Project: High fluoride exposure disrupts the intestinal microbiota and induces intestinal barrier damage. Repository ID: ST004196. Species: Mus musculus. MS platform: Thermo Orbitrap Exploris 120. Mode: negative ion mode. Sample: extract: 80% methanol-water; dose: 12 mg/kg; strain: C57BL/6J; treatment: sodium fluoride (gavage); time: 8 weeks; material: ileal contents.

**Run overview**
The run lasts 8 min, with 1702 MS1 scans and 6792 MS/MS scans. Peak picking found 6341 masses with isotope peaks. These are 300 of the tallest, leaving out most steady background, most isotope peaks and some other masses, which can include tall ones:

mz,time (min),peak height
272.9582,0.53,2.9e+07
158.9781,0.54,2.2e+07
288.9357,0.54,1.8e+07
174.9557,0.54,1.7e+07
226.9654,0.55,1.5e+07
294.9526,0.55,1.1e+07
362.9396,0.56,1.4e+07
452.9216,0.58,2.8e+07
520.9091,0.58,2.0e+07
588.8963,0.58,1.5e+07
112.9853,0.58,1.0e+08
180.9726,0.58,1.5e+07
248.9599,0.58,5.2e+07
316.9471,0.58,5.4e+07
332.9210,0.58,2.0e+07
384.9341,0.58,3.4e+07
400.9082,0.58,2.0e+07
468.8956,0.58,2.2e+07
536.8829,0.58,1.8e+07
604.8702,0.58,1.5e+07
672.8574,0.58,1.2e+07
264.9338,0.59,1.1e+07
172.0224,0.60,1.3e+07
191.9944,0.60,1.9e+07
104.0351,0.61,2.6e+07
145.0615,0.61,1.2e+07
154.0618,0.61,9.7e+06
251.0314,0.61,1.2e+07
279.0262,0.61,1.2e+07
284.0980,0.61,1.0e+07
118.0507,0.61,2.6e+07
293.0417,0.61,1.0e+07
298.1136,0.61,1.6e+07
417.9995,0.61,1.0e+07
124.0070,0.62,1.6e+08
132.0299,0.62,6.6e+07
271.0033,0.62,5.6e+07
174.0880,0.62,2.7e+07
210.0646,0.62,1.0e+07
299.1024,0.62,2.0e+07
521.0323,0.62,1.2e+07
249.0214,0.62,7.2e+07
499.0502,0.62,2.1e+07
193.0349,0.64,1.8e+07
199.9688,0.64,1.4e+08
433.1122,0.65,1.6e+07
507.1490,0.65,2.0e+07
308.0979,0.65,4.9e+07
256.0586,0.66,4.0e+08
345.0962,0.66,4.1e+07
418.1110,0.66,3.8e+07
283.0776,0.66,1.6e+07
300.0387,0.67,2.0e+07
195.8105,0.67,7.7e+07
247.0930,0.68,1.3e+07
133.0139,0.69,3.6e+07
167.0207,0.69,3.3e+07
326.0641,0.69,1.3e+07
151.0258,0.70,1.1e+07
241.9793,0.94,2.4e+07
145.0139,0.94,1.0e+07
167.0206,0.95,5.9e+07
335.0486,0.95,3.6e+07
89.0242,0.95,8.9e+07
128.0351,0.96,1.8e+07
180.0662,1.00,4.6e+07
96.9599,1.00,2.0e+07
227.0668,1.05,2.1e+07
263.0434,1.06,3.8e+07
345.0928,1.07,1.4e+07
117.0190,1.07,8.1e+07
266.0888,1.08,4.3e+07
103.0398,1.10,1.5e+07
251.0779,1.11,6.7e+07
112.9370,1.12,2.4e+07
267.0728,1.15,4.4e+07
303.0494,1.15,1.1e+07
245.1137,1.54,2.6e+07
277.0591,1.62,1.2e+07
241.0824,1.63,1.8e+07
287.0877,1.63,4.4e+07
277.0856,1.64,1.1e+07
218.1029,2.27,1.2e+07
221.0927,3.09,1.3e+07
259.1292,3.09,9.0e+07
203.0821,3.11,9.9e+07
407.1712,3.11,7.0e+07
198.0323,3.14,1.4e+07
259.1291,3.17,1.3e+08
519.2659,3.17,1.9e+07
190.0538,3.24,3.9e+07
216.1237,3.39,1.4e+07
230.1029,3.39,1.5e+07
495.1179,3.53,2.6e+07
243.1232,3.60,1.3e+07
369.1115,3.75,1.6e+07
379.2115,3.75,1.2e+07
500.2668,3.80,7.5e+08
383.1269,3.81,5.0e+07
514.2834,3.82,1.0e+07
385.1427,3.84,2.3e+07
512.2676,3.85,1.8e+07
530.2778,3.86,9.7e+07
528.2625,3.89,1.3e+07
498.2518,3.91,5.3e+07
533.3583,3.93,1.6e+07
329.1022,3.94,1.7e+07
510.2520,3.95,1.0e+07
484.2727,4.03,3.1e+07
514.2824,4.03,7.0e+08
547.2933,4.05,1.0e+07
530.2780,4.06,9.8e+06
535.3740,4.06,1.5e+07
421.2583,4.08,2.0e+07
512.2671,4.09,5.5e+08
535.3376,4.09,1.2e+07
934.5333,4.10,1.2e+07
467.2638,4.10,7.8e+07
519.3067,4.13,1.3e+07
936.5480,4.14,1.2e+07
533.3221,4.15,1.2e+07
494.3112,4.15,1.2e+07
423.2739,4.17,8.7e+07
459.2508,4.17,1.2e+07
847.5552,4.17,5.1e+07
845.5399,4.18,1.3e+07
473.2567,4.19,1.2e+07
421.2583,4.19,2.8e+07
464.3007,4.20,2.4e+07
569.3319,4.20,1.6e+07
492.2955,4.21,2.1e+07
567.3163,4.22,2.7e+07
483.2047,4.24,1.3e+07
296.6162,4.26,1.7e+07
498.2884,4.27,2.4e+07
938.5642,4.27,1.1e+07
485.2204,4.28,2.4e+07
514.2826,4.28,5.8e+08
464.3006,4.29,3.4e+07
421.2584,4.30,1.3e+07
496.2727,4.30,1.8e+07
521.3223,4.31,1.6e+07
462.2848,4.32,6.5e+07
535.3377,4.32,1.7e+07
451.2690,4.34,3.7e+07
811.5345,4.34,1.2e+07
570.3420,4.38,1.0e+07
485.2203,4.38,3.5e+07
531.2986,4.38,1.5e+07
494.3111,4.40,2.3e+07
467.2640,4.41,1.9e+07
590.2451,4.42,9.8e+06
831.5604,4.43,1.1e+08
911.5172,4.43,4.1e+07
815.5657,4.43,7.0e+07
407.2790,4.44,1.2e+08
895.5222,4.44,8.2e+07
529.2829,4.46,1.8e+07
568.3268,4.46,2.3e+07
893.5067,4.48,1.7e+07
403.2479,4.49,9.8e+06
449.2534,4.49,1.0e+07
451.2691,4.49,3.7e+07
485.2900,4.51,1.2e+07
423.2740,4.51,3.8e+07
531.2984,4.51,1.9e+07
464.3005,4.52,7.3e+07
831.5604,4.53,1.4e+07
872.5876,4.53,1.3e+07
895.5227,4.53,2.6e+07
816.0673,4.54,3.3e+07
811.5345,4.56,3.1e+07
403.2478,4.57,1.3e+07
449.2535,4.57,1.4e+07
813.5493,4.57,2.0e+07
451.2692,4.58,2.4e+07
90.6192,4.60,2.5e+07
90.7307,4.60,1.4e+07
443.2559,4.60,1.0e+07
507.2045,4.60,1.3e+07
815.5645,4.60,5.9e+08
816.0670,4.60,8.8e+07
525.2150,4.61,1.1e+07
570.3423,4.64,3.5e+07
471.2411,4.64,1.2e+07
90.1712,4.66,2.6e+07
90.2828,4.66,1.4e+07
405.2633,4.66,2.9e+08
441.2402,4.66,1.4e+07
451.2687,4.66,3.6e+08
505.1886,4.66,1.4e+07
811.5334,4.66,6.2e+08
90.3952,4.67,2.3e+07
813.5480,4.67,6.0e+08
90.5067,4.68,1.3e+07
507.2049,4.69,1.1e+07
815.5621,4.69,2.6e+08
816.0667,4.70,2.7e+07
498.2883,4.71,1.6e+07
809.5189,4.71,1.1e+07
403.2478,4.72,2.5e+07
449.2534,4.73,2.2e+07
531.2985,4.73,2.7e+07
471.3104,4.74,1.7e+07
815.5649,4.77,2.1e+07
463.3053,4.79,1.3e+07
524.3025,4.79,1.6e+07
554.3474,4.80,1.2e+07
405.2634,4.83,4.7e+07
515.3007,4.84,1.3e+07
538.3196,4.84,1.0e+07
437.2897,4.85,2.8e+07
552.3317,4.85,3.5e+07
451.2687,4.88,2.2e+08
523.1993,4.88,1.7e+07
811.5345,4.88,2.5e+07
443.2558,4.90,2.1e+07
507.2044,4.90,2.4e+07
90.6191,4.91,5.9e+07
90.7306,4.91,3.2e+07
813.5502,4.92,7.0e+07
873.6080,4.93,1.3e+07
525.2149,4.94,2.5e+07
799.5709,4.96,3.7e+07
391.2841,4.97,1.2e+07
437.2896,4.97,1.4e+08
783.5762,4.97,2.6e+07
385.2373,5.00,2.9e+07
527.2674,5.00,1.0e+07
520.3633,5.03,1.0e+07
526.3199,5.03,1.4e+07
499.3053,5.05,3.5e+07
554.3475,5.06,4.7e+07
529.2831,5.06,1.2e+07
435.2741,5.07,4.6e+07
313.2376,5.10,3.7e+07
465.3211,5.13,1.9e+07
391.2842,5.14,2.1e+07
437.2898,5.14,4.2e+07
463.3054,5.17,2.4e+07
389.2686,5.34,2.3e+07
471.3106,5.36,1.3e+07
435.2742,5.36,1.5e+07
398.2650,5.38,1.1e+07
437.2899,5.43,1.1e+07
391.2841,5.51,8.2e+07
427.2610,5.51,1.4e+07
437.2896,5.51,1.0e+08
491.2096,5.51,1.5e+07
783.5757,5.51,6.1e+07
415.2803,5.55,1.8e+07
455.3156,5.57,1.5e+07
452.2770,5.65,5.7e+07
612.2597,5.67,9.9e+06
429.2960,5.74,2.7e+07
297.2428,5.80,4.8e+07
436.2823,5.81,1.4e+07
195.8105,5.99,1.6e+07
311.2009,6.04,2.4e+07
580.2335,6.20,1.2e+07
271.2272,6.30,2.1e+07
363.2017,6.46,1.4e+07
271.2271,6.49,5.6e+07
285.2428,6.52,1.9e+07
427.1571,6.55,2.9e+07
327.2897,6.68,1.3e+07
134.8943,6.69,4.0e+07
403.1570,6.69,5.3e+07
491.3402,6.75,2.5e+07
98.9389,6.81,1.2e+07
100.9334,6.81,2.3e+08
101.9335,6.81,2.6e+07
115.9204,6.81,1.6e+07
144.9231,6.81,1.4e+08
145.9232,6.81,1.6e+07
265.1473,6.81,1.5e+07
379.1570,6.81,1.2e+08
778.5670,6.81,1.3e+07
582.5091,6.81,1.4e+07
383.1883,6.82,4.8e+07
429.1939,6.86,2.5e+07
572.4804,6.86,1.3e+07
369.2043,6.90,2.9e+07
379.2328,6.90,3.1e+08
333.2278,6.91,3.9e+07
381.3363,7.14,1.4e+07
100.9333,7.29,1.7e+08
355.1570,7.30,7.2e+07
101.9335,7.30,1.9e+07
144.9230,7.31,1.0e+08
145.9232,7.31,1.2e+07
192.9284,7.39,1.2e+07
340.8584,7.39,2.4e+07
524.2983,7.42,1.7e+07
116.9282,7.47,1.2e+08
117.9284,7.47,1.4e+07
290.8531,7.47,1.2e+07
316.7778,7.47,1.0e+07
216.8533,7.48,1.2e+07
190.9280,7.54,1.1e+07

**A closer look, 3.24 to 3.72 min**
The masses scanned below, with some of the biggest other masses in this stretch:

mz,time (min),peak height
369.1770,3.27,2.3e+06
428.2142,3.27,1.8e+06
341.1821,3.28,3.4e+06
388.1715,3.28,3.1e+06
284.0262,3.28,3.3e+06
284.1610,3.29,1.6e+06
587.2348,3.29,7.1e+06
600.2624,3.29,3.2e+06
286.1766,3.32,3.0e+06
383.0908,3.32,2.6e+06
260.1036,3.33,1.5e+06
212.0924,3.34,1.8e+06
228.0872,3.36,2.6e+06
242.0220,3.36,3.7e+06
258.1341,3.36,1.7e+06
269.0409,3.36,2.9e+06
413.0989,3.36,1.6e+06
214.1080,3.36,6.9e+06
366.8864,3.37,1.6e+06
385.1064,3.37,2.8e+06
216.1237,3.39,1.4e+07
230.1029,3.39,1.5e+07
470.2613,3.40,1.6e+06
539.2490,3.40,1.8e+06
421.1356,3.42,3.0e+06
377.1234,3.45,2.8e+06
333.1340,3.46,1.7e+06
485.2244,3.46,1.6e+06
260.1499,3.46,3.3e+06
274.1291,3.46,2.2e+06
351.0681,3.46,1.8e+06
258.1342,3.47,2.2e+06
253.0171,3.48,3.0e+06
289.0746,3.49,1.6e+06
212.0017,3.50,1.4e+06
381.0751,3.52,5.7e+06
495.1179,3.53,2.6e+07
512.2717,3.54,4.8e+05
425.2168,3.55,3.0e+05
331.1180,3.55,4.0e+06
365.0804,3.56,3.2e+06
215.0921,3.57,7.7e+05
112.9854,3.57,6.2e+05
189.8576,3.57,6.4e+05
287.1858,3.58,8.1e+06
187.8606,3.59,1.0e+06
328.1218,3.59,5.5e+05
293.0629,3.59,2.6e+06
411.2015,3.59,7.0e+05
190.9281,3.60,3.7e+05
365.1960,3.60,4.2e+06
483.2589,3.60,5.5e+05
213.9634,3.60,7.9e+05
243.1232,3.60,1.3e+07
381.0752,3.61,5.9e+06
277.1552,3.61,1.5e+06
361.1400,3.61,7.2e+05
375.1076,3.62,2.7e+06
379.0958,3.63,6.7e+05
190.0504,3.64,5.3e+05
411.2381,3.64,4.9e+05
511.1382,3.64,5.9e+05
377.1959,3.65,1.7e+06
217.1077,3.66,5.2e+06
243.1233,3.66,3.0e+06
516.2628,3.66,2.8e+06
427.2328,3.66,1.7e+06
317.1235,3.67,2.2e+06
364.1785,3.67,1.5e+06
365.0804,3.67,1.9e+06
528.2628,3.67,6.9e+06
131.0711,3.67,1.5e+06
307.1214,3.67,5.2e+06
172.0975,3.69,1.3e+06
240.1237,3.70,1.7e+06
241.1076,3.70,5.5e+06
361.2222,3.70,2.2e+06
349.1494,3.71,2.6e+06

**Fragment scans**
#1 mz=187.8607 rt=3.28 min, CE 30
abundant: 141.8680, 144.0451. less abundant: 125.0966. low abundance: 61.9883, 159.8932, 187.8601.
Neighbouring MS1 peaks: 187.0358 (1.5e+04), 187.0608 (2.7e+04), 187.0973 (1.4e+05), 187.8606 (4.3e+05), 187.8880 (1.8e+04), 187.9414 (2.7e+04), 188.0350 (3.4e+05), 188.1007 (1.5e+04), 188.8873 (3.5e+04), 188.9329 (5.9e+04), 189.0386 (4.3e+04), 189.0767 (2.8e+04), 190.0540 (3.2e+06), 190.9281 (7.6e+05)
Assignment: Reads as inorganic or metal-containing ion. This scan alone may not settle the call. Confidence 0.78. The spectrum may be mixed.

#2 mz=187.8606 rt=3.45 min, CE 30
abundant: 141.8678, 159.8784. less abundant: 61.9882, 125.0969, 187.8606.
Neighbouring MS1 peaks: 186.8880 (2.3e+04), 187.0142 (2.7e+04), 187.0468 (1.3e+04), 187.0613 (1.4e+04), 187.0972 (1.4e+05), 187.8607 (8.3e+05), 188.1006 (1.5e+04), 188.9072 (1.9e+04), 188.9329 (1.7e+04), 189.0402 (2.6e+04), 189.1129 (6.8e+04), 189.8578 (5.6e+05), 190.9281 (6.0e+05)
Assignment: Reads as inorganic or metal-containing ion. Confidence 0.80.

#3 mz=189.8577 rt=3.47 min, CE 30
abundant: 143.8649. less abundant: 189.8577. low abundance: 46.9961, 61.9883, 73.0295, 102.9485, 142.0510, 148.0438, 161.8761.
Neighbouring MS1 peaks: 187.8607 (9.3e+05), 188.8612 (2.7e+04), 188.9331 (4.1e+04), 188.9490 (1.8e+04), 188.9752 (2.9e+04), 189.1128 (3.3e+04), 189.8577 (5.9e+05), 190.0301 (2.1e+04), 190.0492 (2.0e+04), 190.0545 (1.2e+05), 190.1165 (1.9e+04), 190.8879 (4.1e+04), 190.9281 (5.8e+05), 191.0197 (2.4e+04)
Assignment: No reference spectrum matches. No formula scored well.

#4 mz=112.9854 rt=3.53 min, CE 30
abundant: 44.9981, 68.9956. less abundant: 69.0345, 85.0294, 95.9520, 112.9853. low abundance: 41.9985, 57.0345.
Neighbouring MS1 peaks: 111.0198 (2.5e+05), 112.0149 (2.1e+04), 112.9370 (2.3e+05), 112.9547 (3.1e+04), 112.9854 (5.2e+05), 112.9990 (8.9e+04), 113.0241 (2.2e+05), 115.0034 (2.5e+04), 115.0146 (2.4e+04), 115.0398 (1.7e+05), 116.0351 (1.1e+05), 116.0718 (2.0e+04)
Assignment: Ion C2F3O2-, likely [M-H]- of C2HF3O2; structure open. The spectrum may be mixed.

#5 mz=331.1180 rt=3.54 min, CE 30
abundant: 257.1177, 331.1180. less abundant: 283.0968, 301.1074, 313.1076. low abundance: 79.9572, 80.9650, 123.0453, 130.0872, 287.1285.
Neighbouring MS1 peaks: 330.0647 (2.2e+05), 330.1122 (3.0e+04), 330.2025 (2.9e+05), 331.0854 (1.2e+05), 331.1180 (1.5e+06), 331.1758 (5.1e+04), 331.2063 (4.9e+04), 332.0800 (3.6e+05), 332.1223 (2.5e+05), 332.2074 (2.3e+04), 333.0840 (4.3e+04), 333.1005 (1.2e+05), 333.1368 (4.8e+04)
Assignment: Ion C18H19O6-, likely [M-H]- of C18H20O6; structure open. Confidence 0.99.
Annotated peaks:
  123.0453 C7H7O2-
  257.1177 C16H17O3- loss of C2H2O3
  283.0968 C17H15O4- loss of CH4O2
  287.1285 C17H19O4- loss of CO2
  301.1074 C17H17O5- loss of CH2O
  313.1076 C18H17O5- loss of H2O
  331.1180 C18H19O6- (precursor)

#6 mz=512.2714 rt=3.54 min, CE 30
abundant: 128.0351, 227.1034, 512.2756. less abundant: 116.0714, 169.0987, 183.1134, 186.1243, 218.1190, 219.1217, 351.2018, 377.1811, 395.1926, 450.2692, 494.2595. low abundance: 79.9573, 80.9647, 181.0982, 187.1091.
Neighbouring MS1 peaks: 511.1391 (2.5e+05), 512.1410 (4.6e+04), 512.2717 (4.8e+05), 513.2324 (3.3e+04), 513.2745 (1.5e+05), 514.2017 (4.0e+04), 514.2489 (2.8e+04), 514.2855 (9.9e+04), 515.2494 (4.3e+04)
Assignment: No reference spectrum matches. No formula scored well.

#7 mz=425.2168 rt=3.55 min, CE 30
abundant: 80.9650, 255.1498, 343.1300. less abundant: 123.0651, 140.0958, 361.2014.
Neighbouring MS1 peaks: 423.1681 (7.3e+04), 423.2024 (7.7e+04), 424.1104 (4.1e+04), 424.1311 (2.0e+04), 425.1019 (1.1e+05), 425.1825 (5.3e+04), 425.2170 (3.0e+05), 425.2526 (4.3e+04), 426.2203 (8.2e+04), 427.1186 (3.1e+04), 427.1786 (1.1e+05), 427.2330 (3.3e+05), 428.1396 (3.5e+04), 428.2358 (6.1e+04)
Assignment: Ion formula probably C22H33O8-. This ion alone may not settle the call. Much of the strong signal is not assigned to this ion.

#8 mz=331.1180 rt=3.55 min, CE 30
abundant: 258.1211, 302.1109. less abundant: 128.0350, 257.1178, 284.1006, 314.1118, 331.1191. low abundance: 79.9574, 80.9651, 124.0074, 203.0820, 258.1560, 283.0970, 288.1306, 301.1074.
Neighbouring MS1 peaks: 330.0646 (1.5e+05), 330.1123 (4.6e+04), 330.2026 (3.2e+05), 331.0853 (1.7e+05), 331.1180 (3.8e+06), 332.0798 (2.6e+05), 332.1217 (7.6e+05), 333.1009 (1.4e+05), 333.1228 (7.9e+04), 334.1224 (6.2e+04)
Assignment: Ion formula C18H19O6-; adduct and structure open. This scan alone may not settle the call. Much of the strong signal is not assigned to this ion.

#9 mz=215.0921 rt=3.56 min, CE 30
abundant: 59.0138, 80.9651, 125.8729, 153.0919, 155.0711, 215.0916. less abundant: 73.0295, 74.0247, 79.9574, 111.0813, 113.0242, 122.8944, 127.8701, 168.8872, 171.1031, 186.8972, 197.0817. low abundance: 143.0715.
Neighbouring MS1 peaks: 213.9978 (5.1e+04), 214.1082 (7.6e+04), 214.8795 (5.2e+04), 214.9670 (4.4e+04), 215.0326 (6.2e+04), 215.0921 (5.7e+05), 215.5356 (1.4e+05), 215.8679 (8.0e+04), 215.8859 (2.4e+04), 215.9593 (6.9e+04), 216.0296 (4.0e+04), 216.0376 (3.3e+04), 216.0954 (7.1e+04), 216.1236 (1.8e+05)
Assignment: Ion formula C10H15O5-; adduct and structure open. Confidence 1.00.
Annotated peaks:
  59.0138 C2H3O2-
  73.0295 C3H5O2-
  111.0813 C7H11O-
  113.0242 C5H5O3-
  143.0715 C7H11O3- loss of C3H4O2
  153.0919 C9H13O2- loss of CH2O3
  155.0711 C8H11O3- loss of C2H4O2
  171.1031 C9H15O3- loss of CO2
  197.0817 C10H13O4- loss of H2O
  215.0916 C10H15O5- (precursor)

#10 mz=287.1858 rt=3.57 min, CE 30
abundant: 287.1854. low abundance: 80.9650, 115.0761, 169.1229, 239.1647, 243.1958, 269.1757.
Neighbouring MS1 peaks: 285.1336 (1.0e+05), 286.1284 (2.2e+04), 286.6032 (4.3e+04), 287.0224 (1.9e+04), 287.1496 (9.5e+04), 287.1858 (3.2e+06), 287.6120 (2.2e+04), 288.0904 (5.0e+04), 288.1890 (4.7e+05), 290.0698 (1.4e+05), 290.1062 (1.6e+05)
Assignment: Ion formula C15H27O5-; adduct and structure open. Confidence 0.97.
Annotated peaks:
  115.0761 C6H11O2-
  169.1229 C10H17O2-
  239.1647 C14H23O3- loss of CH4O2
  243.1958 C14H27O3- loss of CO2
  269.1757 C15H25O4- loss of H2O
  287.1854 C15H27O5- (precursor)

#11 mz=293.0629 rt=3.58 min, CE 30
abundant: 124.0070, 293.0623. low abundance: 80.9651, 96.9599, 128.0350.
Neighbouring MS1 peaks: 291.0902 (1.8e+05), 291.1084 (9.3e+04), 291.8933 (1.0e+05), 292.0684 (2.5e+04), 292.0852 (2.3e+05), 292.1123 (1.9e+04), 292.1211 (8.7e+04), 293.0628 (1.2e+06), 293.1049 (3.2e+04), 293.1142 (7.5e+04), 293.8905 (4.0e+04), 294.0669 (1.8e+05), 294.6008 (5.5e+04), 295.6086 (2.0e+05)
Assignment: Ion C10H17N2O4S2-, likely [M-H]- of C10H18N2O4S2; structure open. Confidence 0.87. Class: Carboxylic acids and derivatives.
Annotated peaks:
  80.9651 HO3S-
  96.9599 HO4S-
  124.0070 C2H6NO3S-
  128.0350 C5H6NO3-
  293.0623 C10H17N2O4S2- (precursor)
Chance of each structure for C10H18N2O4S2 [M-H]-:
  CCC(C)C1=NC(C(=O)NCCS(=O)(=O)O)CS1, p=41%
  not listed, p=59%

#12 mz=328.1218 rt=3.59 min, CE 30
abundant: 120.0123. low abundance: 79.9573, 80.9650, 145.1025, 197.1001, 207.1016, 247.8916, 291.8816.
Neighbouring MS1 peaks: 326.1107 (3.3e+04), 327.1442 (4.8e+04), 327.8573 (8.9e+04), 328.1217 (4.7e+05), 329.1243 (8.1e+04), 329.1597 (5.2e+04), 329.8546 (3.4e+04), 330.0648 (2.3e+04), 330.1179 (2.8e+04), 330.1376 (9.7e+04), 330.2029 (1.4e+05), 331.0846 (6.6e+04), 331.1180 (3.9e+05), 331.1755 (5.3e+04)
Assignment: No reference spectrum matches. Ranked ion formulas (unconfirmed): C15H22NO5S-, score 0.71. If right, neutral C15H23NO5S, [M-H]-. Under C15H22NO5S-: fragment formulas: 207.1016 C12H15O3-, 197.1001 C11H17OS-, 145.1025 C11H13-, 120.0123 C3H6NO2S-, 80.9650 HO3S-.

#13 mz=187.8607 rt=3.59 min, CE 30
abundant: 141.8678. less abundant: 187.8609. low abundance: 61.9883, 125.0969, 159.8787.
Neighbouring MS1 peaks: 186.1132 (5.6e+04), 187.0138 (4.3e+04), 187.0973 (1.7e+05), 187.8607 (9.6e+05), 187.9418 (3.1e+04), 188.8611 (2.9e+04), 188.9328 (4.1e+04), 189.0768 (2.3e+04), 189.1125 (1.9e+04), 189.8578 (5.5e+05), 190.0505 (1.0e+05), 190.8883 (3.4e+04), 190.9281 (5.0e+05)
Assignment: Reads as inorganic or metal-containing ion. Confidence 0.80.

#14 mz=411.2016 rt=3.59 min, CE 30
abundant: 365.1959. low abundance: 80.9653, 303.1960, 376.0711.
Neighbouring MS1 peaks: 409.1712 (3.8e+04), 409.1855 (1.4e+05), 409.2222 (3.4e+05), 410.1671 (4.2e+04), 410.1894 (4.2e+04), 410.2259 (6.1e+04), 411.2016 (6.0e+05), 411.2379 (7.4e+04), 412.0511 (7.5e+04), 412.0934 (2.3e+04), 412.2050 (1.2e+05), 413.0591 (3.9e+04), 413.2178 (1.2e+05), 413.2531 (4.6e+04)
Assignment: Ion formula probably C21H31O8-. Confidence 0.84.
Annotated peaks:
  303.1960 C19H27O3-
  365.1959 C20H29O6- loss of CH2O2

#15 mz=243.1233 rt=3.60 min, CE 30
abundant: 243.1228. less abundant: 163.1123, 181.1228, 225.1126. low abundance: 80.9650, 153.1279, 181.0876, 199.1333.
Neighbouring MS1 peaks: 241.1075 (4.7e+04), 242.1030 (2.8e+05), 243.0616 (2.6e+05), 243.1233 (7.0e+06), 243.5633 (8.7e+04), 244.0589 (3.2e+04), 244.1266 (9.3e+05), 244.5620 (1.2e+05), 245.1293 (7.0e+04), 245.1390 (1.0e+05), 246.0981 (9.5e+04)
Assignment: Ion C12H19O5-, likely [M-H]- of C12H20O5; structure open. Confidence 0.98.
Annotated peaks:
  153.1279 C10H17O- loss of C2H2O4
  163.1123 C11H15O- loss of CH4O4
  181.0876 C10H13O3- loss of C2H6O2
  181.1228 C11H17O2- loss of CH2O3
  199.1333 C11H19O3- loss of CO2
  225.1126 C12H17O4- loss of H2O
  243.1228 C12H19O5- (precursor)

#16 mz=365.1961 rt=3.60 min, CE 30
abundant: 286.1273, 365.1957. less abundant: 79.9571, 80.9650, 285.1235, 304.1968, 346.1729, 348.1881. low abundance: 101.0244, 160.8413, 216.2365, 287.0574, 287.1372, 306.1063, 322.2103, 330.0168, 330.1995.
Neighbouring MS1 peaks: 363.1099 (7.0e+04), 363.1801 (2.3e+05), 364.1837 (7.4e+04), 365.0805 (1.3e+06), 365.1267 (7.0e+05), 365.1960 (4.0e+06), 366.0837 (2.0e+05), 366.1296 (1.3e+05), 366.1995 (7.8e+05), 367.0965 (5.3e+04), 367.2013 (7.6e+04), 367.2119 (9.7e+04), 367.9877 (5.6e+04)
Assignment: Ion formula probably C20H29O6-. This ion alone may not settle the call. Much of the strong signal is not assigned to this ion.

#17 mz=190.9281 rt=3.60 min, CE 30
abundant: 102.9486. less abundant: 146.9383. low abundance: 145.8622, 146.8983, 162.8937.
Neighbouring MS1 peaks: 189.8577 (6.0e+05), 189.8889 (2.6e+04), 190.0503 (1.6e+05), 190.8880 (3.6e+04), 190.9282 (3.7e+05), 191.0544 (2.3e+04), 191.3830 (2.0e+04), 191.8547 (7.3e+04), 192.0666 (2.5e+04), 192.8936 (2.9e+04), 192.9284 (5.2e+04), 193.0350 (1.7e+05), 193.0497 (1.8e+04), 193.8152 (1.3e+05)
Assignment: Reads as inorganic or metal-containing ion. Confidence 0.80.

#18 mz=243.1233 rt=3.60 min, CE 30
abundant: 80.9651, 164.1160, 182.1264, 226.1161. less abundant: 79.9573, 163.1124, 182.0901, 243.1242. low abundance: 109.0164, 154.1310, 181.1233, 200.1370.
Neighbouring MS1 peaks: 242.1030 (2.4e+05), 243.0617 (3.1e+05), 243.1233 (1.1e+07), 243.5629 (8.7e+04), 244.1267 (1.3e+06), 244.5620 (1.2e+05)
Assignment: Ion formula probably C12H19O5-. Much of the strong signal is not assigned to this ion.

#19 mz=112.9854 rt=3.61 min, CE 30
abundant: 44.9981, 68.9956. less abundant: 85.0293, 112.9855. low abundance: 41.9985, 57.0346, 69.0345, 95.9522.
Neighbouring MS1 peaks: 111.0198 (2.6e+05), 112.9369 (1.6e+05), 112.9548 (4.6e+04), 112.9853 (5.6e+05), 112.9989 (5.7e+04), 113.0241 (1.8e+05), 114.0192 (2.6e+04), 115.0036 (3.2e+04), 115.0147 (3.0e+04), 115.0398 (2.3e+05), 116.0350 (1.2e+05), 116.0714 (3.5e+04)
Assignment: Ion C2F3O2-, likely [M-H]- of C2HF3O2; structure open.

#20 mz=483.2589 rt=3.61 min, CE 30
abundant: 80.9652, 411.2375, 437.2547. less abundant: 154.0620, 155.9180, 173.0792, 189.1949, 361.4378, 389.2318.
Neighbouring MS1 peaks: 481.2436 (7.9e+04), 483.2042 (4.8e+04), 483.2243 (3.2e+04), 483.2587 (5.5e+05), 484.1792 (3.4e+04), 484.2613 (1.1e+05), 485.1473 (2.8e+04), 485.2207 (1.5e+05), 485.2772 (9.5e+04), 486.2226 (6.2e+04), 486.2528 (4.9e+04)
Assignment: Ion formula C25H39O9-; adduct and structure open. This scan alone may not settle the call.

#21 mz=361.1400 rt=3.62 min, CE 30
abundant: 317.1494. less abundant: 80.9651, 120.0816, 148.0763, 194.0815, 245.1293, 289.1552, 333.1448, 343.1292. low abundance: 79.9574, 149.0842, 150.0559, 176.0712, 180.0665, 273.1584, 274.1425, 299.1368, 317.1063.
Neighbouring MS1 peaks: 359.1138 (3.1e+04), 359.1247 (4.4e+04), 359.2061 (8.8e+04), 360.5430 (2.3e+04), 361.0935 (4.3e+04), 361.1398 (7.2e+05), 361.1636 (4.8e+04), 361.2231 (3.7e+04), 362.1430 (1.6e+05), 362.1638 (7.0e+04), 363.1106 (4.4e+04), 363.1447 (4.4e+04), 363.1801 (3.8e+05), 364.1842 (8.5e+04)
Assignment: Ion C18H21N2O6-, likely [M-H]- of C18H22N2O6; structure open. Confidence 0.90.
Annotated peaks:
  120.0816 C8H10N-
  148.0763 C9H10NO-
  150.0559 C8H8NO2-
  176.0712 C10H10NO2-
  180.0665 C9H10NO3-
  194.0815 C10H12NO3-
  245.1293 C14H17N2O2-
  289.1552 C16H21N2O3- loss of C2O3
  317.1494 C17H21N2O4- loss of CO2
  333.1448 C17H21N2O5- loss of CO
  343.1292 C18H19N2O5- loss of H2O

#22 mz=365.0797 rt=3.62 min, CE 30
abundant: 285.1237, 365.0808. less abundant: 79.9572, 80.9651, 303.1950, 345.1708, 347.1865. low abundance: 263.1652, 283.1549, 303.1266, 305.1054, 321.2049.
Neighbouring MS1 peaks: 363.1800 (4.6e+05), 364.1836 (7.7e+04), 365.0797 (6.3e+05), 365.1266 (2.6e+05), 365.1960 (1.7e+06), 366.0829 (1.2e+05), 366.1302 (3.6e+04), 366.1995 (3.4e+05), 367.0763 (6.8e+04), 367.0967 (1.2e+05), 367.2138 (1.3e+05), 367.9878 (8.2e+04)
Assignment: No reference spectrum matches. Ranked ion formulas (unconfirmed): C16H17N2O6S-, score 0.27. Losses from the precursor: SO3 to 285.1237. The spectrum may be mixed.

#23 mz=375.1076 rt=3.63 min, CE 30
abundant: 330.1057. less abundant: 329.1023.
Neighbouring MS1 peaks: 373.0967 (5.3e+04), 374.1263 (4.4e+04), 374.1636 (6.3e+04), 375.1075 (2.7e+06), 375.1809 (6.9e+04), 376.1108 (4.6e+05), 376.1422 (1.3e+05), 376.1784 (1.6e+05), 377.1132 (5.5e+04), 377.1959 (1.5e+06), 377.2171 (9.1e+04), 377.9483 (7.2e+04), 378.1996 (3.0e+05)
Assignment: Ion formula probably C19H19O8-. Much of the strong signal is not assigned to this ion.

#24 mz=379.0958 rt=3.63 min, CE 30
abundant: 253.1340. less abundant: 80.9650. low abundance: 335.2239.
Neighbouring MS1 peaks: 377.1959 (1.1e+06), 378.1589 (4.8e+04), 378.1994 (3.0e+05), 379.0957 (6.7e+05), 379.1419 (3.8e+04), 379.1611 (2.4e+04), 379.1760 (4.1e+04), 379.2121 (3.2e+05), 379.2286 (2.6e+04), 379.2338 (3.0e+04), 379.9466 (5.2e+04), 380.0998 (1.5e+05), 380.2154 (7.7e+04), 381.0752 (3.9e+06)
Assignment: Ion formula probably C17H19N2O6S-. This ion alone may not settle the call. Confidence 0.74.
Annotated peaks:
  80.9650 HO3S-
  253.1340 C16H17N2O-

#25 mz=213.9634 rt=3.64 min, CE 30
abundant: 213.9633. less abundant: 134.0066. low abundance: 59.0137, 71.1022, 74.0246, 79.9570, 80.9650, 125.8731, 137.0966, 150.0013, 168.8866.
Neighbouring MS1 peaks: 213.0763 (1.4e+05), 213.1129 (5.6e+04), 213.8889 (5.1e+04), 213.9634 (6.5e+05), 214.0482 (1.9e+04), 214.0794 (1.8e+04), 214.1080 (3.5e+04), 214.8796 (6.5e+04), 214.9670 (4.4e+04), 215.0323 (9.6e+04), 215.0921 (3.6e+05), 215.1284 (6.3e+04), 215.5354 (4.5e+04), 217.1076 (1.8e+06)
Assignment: [M-H]- of C7H5NO3S2; a weak lead is 2-Benzothiazolesulfonic acid, O=S(=O)(O)c1nc2ccccc2s1 or something close to it. Confidence 0.57.
Annotated peaks:
  134.0066 C7H4NS- loss of SO3
  150.0013 C7H4NOS- loss of O2S
  213.9633 C7H4NO3S2- (precursor)
Chance of each structure for C7H5NO3S2 [M-H]-:
  2-Benzothiazolesulfonic acid, O=S(=O)(O)c1nc2ccccc2s1, p=42%
  not listed, p=58%

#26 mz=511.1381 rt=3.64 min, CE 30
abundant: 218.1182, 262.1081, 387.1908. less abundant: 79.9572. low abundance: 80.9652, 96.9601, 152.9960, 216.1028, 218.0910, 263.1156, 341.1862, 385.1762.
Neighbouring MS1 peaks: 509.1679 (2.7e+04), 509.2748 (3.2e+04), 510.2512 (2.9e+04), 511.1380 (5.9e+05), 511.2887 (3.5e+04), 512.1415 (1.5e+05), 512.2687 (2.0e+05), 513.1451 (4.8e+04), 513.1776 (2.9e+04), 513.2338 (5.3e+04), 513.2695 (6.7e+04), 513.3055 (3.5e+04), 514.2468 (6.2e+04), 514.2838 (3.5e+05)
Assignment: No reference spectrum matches. Ranked ion formulas (unconfirmed): C22H27N2O10S-, score 0.58. If right, neutral C22H28N2O10S, [M-H]-. Under C22H27N2O10S-: peaks explained: 387.1908 C21H27N2O5-, 385.1762 C21H25N2O5-, 341.1862 C20H25N2O3-, 262.1081 C14H16NO4-, 218.1182 C13H16NO2-, 216.1028 C13H14NO2-, 96.9601 HO4S-, 80.9652 HO3S-.

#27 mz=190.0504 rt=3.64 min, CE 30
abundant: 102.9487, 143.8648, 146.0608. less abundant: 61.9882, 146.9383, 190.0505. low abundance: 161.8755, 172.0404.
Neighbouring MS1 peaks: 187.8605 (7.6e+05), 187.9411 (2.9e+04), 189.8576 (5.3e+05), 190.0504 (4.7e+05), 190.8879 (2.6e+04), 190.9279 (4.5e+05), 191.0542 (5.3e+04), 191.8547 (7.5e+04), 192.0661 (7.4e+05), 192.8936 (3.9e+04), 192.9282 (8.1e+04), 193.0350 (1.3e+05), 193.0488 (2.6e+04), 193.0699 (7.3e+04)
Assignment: Ion formula C10H8NO3-; adduct and structure open. Much of the strong signal is not assigned to this ion. The spectrum may be mixed.

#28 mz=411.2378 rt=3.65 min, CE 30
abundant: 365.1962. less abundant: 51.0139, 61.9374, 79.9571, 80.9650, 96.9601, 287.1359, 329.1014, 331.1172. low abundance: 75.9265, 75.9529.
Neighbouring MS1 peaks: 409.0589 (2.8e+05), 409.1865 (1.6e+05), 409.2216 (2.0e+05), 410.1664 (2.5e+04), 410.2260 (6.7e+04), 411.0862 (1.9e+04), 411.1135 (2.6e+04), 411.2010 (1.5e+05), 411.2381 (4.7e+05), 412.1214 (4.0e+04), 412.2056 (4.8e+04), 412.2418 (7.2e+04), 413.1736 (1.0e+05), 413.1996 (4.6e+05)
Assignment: Ion formula probably C22H35O7-. This scan alone may not settle the call.

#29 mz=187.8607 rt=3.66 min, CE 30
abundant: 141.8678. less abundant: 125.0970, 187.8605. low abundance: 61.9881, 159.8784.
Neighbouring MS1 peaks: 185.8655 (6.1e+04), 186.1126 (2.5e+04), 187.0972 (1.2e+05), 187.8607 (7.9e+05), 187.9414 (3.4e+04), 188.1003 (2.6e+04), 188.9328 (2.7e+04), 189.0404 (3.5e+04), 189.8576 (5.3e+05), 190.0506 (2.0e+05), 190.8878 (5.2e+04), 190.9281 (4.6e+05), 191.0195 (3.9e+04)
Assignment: Reads as inorganic or metal-containing ion. Confidence 0.80.

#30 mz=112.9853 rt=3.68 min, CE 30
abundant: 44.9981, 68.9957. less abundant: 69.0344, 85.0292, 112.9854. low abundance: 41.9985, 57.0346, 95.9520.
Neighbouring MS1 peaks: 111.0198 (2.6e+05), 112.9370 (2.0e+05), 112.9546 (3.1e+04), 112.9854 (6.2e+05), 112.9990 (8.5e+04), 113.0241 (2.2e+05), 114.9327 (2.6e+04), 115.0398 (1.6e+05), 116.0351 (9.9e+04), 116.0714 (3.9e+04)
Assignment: Ion C2F3O2-, likely [M-H]- of C2HF3O2; structure open.

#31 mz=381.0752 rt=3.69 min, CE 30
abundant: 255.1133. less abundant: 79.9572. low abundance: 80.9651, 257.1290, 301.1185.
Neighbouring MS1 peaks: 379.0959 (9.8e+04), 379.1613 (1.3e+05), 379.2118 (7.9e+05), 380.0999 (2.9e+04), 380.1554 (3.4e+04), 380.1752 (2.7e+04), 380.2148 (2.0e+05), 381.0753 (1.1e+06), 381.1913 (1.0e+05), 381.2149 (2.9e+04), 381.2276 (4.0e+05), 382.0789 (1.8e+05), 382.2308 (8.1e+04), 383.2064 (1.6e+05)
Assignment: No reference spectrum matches. Ranked ion formulas (unconfirmed): C16H17N2O7S-, score 0.86. If right, neutral C16H18N2O7S, [M-H]-. Under C16H17N2O7S-: assigned ions: 301.1185 C16H17N2O4-, 257.1290 C15H17N2O2-, 255.1133 C15H15N2O2-, 80.9651 HO3S-.

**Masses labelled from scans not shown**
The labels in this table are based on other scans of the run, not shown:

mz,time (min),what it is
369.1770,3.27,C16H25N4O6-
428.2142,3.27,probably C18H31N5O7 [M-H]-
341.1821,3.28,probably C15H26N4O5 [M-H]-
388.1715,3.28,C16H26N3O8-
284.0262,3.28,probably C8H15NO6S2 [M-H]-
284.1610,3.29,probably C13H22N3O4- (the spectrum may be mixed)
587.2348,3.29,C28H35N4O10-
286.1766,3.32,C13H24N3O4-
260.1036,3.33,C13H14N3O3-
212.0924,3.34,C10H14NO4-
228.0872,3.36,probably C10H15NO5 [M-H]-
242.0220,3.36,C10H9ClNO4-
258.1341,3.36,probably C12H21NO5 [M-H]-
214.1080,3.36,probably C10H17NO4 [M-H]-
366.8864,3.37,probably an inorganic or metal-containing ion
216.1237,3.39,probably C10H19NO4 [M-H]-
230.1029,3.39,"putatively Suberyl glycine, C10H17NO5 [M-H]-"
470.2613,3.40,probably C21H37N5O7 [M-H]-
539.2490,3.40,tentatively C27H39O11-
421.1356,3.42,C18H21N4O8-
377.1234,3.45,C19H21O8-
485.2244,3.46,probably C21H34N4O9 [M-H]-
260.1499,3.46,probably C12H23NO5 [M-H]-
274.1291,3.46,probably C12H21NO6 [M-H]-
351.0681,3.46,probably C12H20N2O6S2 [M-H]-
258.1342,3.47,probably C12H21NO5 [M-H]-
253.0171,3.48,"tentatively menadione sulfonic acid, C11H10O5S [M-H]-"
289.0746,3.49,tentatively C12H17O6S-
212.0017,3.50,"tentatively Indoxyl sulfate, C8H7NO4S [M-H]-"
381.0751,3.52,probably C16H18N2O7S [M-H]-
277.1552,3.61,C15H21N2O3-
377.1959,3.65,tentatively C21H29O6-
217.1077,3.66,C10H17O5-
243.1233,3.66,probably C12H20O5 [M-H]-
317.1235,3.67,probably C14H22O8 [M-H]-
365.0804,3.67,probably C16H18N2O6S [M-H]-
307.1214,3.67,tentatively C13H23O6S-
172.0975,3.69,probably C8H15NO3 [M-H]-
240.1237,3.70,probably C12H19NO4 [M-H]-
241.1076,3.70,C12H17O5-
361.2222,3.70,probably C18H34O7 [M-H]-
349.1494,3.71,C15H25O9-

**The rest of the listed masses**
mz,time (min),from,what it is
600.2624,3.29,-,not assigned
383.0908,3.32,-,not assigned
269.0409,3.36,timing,probably [M+NO3]- of the molecule that gives 242.0220 (C10H9NO4)
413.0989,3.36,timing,probably [2M-H]- of the molecule that gives 242.0220 (C10H9NO4)
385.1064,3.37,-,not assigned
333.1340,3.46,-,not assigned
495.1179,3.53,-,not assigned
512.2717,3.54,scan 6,not assigned
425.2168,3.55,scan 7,tentatively C22H33O8- (the spectrum may be mixed)
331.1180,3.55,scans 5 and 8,probably C18H20O6 [M-H]-
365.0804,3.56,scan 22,not assigned
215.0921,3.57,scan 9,C10H15O5-
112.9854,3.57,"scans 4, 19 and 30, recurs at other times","probably C2HF3O2 [M-H]- (the spectrum may be mixed) (perhaps background, or a peak's tail)"
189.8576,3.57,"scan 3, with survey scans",probably an isotope peak of 187.8606
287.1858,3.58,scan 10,C15H27O5-
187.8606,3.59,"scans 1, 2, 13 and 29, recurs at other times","probably an inorganic or metal-containing ion (perhaps background, or a peak's tail)"
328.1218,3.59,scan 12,not assigned
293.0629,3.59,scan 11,probably C10H18N2O4S2 [M-H]-
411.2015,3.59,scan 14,tentatively C21H31O8-
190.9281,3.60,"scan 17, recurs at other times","probably an inorganic or metal-containing ion (perhaps background, or a peak's tail)"
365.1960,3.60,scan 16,tentatively C20H29O6- (the spectrum may be mixed)
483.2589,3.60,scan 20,probably C25H39O9-
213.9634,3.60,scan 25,"tentatively 2-Benzothiazolesulfonic acid or an isomer, C7H5NO3S2 [M-H]-, usually a lab contaminant"
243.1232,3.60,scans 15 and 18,probably C12H20O5 [M-H]-
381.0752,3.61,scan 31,not assigned
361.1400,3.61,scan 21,probably C18H22N2O6 [M-H]-
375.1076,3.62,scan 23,tentatively C19H19O8- (the spectrum may be mixed)
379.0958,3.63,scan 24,tentatively C17H19N2O6S-
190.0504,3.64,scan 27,probably C10H8NO3- (the spectrum may be mixed)
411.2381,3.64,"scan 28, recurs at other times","tentatively C22H35O7- (perhaps background, or a peak's tail)"
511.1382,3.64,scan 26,not assigned
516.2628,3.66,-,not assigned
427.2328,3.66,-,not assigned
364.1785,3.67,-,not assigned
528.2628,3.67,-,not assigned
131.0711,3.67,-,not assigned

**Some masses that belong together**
- At 3.36 min, 3 masses probably come from one molecule, C10H9NO4: 242.0220 [M+Cl]-, 269.0409 [M+NO3]- and 413.0989 [2M-H]-.